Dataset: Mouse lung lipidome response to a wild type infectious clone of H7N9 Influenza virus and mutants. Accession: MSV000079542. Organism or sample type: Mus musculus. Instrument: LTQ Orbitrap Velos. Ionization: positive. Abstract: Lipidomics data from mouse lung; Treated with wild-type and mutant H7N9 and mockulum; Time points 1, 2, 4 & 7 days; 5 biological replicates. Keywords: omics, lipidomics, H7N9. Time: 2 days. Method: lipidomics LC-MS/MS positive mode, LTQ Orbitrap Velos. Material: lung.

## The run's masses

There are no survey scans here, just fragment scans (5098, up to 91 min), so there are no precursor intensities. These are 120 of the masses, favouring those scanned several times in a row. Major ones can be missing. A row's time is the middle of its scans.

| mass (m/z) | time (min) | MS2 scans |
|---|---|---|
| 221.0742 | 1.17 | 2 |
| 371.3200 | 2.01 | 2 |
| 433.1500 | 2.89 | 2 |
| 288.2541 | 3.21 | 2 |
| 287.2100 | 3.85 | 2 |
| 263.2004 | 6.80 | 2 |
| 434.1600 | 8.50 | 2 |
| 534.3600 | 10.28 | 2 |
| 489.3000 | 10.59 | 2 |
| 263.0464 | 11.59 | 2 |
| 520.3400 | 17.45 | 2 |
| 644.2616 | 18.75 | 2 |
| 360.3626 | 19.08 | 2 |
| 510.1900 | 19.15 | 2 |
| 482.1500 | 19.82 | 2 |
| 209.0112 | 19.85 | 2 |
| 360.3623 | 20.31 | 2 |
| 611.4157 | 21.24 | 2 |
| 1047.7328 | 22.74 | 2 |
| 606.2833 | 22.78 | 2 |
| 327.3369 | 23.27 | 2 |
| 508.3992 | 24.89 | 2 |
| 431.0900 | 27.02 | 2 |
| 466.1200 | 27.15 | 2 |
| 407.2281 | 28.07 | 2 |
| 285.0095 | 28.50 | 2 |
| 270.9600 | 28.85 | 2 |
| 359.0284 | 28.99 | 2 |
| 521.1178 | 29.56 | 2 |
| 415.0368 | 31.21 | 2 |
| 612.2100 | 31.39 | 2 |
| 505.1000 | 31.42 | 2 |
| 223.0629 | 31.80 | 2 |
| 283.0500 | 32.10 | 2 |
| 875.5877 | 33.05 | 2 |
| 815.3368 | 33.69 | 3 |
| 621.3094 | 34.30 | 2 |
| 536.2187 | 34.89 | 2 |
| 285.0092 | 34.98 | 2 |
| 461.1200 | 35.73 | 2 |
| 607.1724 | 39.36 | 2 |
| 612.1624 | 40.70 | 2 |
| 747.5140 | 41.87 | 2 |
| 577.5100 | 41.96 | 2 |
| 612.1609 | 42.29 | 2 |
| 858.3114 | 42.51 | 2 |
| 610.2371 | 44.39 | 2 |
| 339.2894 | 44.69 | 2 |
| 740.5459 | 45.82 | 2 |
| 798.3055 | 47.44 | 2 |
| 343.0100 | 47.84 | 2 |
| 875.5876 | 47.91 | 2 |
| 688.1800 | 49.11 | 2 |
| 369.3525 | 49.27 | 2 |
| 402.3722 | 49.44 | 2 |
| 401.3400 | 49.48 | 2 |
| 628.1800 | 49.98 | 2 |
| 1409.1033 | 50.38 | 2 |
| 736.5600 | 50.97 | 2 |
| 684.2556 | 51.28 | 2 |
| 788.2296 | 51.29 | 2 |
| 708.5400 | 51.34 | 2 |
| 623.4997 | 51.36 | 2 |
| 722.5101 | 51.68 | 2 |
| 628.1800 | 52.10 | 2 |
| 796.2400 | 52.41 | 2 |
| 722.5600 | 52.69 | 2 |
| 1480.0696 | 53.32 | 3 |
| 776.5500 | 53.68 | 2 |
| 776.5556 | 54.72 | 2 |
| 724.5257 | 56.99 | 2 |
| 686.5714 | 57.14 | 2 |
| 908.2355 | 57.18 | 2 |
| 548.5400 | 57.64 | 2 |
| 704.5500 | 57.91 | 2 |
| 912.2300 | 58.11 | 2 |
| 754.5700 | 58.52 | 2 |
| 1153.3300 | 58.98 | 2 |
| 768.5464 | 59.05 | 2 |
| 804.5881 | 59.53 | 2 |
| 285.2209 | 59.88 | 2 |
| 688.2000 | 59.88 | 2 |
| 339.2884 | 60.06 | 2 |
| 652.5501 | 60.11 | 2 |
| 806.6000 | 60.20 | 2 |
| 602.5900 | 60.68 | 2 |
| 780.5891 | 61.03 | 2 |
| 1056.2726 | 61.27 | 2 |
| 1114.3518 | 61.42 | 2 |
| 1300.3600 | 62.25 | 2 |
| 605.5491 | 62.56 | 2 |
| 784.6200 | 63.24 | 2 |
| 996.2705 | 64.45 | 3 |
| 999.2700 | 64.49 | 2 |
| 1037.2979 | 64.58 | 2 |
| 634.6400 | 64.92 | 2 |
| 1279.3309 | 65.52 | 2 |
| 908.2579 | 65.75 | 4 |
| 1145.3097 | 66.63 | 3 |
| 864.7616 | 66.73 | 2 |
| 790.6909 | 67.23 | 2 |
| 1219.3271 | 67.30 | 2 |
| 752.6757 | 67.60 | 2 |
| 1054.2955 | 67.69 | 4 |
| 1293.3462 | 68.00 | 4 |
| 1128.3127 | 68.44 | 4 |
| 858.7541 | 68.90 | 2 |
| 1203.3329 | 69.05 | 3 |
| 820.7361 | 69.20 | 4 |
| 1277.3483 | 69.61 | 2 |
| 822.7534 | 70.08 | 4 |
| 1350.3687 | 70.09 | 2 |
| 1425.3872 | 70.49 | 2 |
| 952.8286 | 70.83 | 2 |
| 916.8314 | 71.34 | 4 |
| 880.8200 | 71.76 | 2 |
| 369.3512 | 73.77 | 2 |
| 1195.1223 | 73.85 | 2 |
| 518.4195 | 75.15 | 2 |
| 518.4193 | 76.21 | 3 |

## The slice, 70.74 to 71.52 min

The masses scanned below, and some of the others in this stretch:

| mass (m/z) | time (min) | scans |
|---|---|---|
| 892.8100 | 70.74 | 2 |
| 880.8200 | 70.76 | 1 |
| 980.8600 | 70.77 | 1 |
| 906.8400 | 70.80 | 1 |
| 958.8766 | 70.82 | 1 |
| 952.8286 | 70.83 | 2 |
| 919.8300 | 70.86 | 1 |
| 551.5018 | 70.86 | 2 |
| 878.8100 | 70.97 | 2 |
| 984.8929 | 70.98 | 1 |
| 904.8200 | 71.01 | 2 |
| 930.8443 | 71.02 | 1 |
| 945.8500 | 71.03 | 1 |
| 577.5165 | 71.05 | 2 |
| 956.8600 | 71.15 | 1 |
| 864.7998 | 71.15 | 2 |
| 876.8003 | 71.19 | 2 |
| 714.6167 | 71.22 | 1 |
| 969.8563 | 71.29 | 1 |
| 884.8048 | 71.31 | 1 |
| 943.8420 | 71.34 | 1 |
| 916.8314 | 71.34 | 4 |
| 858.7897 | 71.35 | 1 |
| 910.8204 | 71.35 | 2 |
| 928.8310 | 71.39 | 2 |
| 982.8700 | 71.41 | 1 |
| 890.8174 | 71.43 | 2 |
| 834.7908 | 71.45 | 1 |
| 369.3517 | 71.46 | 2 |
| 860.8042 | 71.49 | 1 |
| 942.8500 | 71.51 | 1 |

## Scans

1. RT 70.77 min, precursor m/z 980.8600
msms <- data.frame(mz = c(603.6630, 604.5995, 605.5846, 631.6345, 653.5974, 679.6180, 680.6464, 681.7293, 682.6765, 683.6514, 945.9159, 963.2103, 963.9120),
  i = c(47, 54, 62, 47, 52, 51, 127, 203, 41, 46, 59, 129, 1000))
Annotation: Ion formula C61H115NNaO6+; adduct and structure open. This ion alone may not settle the call. Some main peaks are unassigned, so the spectrum may be mixed.

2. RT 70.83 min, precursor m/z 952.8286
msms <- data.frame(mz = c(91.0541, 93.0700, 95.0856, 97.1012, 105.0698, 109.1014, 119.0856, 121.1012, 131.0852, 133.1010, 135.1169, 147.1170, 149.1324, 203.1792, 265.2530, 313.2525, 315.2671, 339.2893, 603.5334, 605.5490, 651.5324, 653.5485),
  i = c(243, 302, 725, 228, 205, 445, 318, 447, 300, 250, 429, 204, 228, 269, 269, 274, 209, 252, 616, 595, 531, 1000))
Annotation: Level 3: TG 58:6 | C61H106O6 | [M+NH4]+. Only the total of carbons and double bonds is known.
Annotated peaks:
- 653.5485 = C43H73O4+
- 651.5324 = C43H71O4+
- 605.5490 = C39H73O4+
- 603.5334 = C39H71O4+
- 339.2893 = C21H39O3+
- 315.2671 = C22H35O+
- 313.2525 = C22H33O+
- 265.2530 = C18H33O+
- 203.1792 = C15H23+
- 149.1324 = C11H17+
- 147.1170 = C11H15+
- 135.1169 = C10H15+
- 133.1010 = C10H13+
- 131.0852 = C10H11+
- 121.1012 = C9H13+
- 119.0856 = C9H11+
- 109.1014 = C8H13+
- 105.0698 = C8H9+
- 97.1012 = C7H13+
- 95.0856 = C7H11+
- 93.0700 = C7H9+
- 91.0541 = C7H7+

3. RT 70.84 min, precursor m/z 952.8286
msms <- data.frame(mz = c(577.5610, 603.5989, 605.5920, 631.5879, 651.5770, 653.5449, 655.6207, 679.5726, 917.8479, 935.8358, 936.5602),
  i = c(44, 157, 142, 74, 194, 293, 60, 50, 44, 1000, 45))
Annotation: Best ion formula, uncertain: C61H110NO6+. This scan alone may not settle the call.

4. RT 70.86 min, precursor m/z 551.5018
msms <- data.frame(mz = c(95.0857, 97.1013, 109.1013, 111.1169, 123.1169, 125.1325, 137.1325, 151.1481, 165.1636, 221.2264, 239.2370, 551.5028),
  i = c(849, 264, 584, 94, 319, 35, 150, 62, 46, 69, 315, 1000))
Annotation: Ion formula C35H67O4+; adduct and structure open. Estimated probability 1.00. Likely class: Glycerolipids.
Annotated peaks:
- 551.5028 = C35H67O4+ (precursor)
- 239.2370 = C16H31O+
- 221.2264 = C16H29+
- 165.1636 = C12H21+
- 151.1481 = C11H19+
- 137.1325 = C10H17+
- 125.1325 = C9H17+
- 123.1169 = C9H15+
- 111.1169 = C8H15+
- 109.1013 = C8H13+
- 97.1013 = C7H13+
- 95.0857 = C7H11+

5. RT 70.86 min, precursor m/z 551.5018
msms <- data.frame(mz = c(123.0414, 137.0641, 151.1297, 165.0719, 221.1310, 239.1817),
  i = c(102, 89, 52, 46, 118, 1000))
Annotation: Ion formula C35H67O4+; adduct and structure open. This scan alone may not settle the call.

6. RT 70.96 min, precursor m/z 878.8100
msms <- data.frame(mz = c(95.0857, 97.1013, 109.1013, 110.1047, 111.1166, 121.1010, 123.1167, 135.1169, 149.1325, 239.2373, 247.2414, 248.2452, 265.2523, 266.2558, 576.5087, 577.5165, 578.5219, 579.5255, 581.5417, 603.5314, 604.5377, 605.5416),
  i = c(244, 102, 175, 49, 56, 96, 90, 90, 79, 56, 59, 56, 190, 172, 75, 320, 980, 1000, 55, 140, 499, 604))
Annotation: Best ion formula, uncertain: C55H108NO6+. This scan alone may not settle the call.

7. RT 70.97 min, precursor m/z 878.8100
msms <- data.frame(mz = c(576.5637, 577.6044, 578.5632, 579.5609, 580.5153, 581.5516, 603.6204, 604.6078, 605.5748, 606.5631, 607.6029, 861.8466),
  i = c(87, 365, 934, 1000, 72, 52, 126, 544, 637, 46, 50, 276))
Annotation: Best ion formula, uncertain: C55H106NO6+. The selected precursor is its M+2 isotope peak. Estimated probability 0.77.

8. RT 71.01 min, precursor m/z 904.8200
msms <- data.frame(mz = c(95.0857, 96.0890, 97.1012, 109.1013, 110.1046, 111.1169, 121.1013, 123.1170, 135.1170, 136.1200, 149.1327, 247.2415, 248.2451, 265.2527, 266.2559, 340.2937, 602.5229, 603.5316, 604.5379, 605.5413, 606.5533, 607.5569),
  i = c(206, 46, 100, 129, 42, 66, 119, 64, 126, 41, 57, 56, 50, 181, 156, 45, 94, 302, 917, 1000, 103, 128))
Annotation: Ion formula C57H108NO6+; adduct and structure open. The selected precursor is its M+2 isotope peak.

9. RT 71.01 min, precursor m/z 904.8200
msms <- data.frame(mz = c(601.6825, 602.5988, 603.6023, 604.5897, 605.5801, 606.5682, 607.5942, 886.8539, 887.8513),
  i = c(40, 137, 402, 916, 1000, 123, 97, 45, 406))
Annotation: Best ion formula, uncertain: C57H108NO6+. The selected precursor is its M+2 isotope peak.

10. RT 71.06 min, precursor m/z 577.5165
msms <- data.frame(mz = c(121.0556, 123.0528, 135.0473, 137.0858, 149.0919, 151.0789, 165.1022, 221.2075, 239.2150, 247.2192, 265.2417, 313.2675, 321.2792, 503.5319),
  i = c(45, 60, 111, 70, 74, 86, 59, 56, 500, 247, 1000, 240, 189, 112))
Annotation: Ion formula C37H69O4+; adduct and structure open. This scan alone may not settle the call.

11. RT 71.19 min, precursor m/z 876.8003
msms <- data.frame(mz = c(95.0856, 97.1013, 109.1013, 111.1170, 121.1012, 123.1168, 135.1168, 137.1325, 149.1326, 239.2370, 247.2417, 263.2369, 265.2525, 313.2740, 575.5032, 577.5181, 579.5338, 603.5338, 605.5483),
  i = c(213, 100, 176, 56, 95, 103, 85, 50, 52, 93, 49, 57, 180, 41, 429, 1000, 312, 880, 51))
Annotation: Lipid: TG 52:2 (C55H102O6, [M+NH4]+).
Annotated peaks:
- 605.5483 = C39H73O4+
- 603.5338 = C39H71O4+
- 579.5338 = C37H71O4+
- 577.5181 = C37H69O4+
- 575.5032 = C37H67O4+
- 313.2740 = C19H37O3+
- 265.2525 = C18H33O+
- 263.2369 = C18H31O+
- 247.2417 = C18H31+
- 239.2370 = C16H31O+
- 149.1326 = C11H17+
- 137.1325 = C10H17+
- 135.1168 = C10H15+
- 123.1168 = C9H15+
- 121.1012 = C9H13+
- 111.1170 = C8H15+
- 109.1013 = C8H13+
- 97.1013 = C7H13+
- 95.0856 = C7H11+

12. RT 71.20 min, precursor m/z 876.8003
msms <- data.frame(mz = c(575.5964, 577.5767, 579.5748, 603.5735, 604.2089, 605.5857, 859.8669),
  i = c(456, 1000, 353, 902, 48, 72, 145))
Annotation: Ion formula C55H106NO6+; adduct and structure open. Estimated probability 0.98. Likely class: Glycerolipids. This scan alone may not settle the call.
Annotated peaks:
- 605.5857 = C40H77O3+
- 603.5735 = C40H75O3+

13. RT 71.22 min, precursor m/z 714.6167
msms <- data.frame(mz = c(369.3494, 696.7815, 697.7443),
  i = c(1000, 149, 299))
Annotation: CE 22:6, C49H76O2, [M+NH4]+; cholesteryl ester by its class-specific fragments. Double-bond position and branching are not determined.

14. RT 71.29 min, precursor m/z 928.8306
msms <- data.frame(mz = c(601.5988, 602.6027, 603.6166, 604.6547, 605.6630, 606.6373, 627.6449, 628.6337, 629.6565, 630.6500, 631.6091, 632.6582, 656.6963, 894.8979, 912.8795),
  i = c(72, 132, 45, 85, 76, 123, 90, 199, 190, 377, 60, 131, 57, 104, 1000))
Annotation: Best ion formula, uncertain: C59H110NO6+.

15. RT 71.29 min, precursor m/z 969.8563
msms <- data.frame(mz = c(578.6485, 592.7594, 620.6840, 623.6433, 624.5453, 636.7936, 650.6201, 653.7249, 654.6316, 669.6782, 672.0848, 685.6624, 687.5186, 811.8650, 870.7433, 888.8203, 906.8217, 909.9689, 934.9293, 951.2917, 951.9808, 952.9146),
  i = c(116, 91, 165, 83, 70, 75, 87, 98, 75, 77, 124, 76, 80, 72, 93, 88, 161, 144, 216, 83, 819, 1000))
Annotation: Best ion formula, uncertain: C61H113N2O6+. This ion alone may not settle the call.

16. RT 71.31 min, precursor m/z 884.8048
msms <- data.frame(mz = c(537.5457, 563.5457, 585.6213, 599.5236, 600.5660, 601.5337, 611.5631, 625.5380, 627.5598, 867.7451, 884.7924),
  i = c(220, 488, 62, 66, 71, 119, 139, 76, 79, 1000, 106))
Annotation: Best ion formula, uncertain: C57H106NO5+. This scan alone may not settle the call.

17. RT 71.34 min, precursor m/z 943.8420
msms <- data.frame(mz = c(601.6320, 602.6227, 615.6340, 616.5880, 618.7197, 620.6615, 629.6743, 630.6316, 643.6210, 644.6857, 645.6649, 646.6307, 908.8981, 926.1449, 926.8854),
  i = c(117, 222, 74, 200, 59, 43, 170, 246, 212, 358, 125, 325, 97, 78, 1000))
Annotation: Best ion formula, uncertain: C59H111N2O6+. This ion alone may not settle the call. Estimated probability 0.63.
Annotated peaks:
- 645.6649 = C43H85N2O+
- 643.6210 = C40H83O5+
- 629.6743 = C43H85N2+
- 616.5880 = C37H78NO5+
- 602.6227 = C41H80NO+

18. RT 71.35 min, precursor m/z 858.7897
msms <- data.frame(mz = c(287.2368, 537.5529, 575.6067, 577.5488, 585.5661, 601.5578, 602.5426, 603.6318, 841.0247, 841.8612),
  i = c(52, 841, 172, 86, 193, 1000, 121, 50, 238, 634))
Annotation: Best ion formula, uncertain: C55H104NO5+.

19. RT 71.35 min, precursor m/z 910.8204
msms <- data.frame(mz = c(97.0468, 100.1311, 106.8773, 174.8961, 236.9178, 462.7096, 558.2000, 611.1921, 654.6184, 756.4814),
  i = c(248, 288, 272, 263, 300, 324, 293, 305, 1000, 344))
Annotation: Best ion formula, uncertain: C59H108NO5+.

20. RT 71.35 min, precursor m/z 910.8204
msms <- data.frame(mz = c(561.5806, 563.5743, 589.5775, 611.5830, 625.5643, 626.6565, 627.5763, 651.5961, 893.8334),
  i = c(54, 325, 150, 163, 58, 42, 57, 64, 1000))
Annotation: Best ion formula, uncertain: C59H108NO5+. This scan alone may not settle the call.

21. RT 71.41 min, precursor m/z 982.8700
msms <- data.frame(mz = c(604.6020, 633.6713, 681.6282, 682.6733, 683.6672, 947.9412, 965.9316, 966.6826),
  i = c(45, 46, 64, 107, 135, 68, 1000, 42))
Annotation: Best ion formula, uncertain: C61H117NNaO6+. This ion alone may not settle the call. Some main peaks are unassigned, so the spectrum may be mixed.

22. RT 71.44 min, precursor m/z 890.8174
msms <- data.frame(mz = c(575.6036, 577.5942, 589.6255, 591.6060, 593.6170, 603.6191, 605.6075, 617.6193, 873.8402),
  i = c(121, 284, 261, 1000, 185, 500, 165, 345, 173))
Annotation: Best ion formula, uncertain: C56H108NO6+.
Annotated peaks:
- 591.6060 = C40H79O2+
- 589.6255 = C41H81O+
- 577.5942 = C39H77O2+

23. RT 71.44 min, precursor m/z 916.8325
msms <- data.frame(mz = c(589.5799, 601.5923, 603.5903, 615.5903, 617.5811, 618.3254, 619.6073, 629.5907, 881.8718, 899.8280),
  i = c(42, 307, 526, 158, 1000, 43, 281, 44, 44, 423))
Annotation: Best ion formula, uncertain: C58H110NO6+.

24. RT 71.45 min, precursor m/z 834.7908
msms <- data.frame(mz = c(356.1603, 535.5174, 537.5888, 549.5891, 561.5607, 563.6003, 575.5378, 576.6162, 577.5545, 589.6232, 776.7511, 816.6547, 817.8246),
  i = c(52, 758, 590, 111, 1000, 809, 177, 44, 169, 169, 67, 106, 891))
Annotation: Best ion formula, uncertain: C53H104NO5+.

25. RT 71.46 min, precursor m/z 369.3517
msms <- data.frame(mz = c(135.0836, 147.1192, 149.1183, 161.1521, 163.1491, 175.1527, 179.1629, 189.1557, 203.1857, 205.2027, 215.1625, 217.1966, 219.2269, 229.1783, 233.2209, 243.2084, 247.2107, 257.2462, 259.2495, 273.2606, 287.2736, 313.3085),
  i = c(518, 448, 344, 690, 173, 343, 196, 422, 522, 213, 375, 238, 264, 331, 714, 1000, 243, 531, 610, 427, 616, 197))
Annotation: Ion formula C27H45+; adduct and structure open. This scan alone may not settle the call. Some main peaks are unassigned, so the spectrum may be mixed.

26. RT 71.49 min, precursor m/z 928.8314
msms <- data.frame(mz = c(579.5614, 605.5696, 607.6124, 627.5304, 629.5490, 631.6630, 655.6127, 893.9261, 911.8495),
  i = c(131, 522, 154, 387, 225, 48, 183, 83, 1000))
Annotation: Ion formula C59H110NO6+; adduct and structure open.

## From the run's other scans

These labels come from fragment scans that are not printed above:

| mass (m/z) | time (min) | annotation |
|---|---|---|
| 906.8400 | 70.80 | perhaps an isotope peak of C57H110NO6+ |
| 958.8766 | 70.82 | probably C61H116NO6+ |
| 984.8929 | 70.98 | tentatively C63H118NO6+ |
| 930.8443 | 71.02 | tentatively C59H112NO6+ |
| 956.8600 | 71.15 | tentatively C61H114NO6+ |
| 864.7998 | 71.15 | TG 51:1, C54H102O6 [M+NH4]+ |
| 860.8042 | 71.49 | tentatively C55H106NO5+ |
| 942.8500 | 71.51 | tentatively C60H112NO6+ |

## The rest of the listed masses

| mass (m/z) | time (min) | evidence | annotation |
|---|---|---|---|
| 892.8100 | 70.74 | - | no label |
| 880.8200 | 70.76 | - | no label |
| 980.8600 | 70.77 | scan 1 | probably C61H115NNaO6+ (the spectrum may be mixed) |
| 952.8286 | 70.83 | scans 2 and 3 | TG 58:6, C61H106O6 [M+NH4]+ |
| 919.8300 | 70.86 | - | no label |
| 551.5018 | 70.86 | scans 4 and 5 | C35H67O4+ |
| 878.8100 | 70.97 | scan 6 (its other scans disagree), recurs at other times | tentatively C55H108NO6+ (perhaps background, or a peak's tail) |
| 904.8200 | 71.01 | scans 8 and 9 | perhaps an isotope peak of C57H108NO6+ |
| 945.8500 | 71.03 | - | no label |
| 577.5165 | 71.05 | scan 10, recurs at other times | probably C37H69O4+ (perhaps background, or a peak's tail) |
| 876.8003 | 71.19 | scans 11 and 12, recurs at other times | TG 52:2, C55H102O6 [M+NH4]+ (perhaps background, or a peak's tail) |
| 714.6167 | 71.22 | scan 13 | CE 22:6, C49H76O2 [M+NH4]+ |
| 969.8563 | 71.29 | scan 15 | tentatively C61H113N2O6+ |
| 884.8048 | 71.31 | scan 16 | tentatively C57H106NO5+ |
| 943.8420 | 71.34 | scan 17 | tentatively C59H111N2O6+ |
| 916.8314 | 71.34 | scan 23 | tentatively C58H110NO6+ |
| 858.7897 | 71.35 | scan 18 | tentatively C55H104NO5+ |
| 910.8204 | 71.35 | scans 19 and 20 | tentatively C59H108NO5+ |
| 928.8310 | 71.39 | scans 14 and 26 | tentatively C59H110NO6+ |
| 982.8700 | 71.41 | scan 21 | tentatively C61H117NNaO6+ (the spectrum may be mixed) |
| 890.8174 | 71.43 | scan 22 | tentatively C56H108NO6+ |
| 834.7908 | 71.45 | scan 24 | tentatively C53H104NO5+ |
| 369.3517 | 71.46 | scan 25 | probably C27H45+ (the spectrum may be mixed) |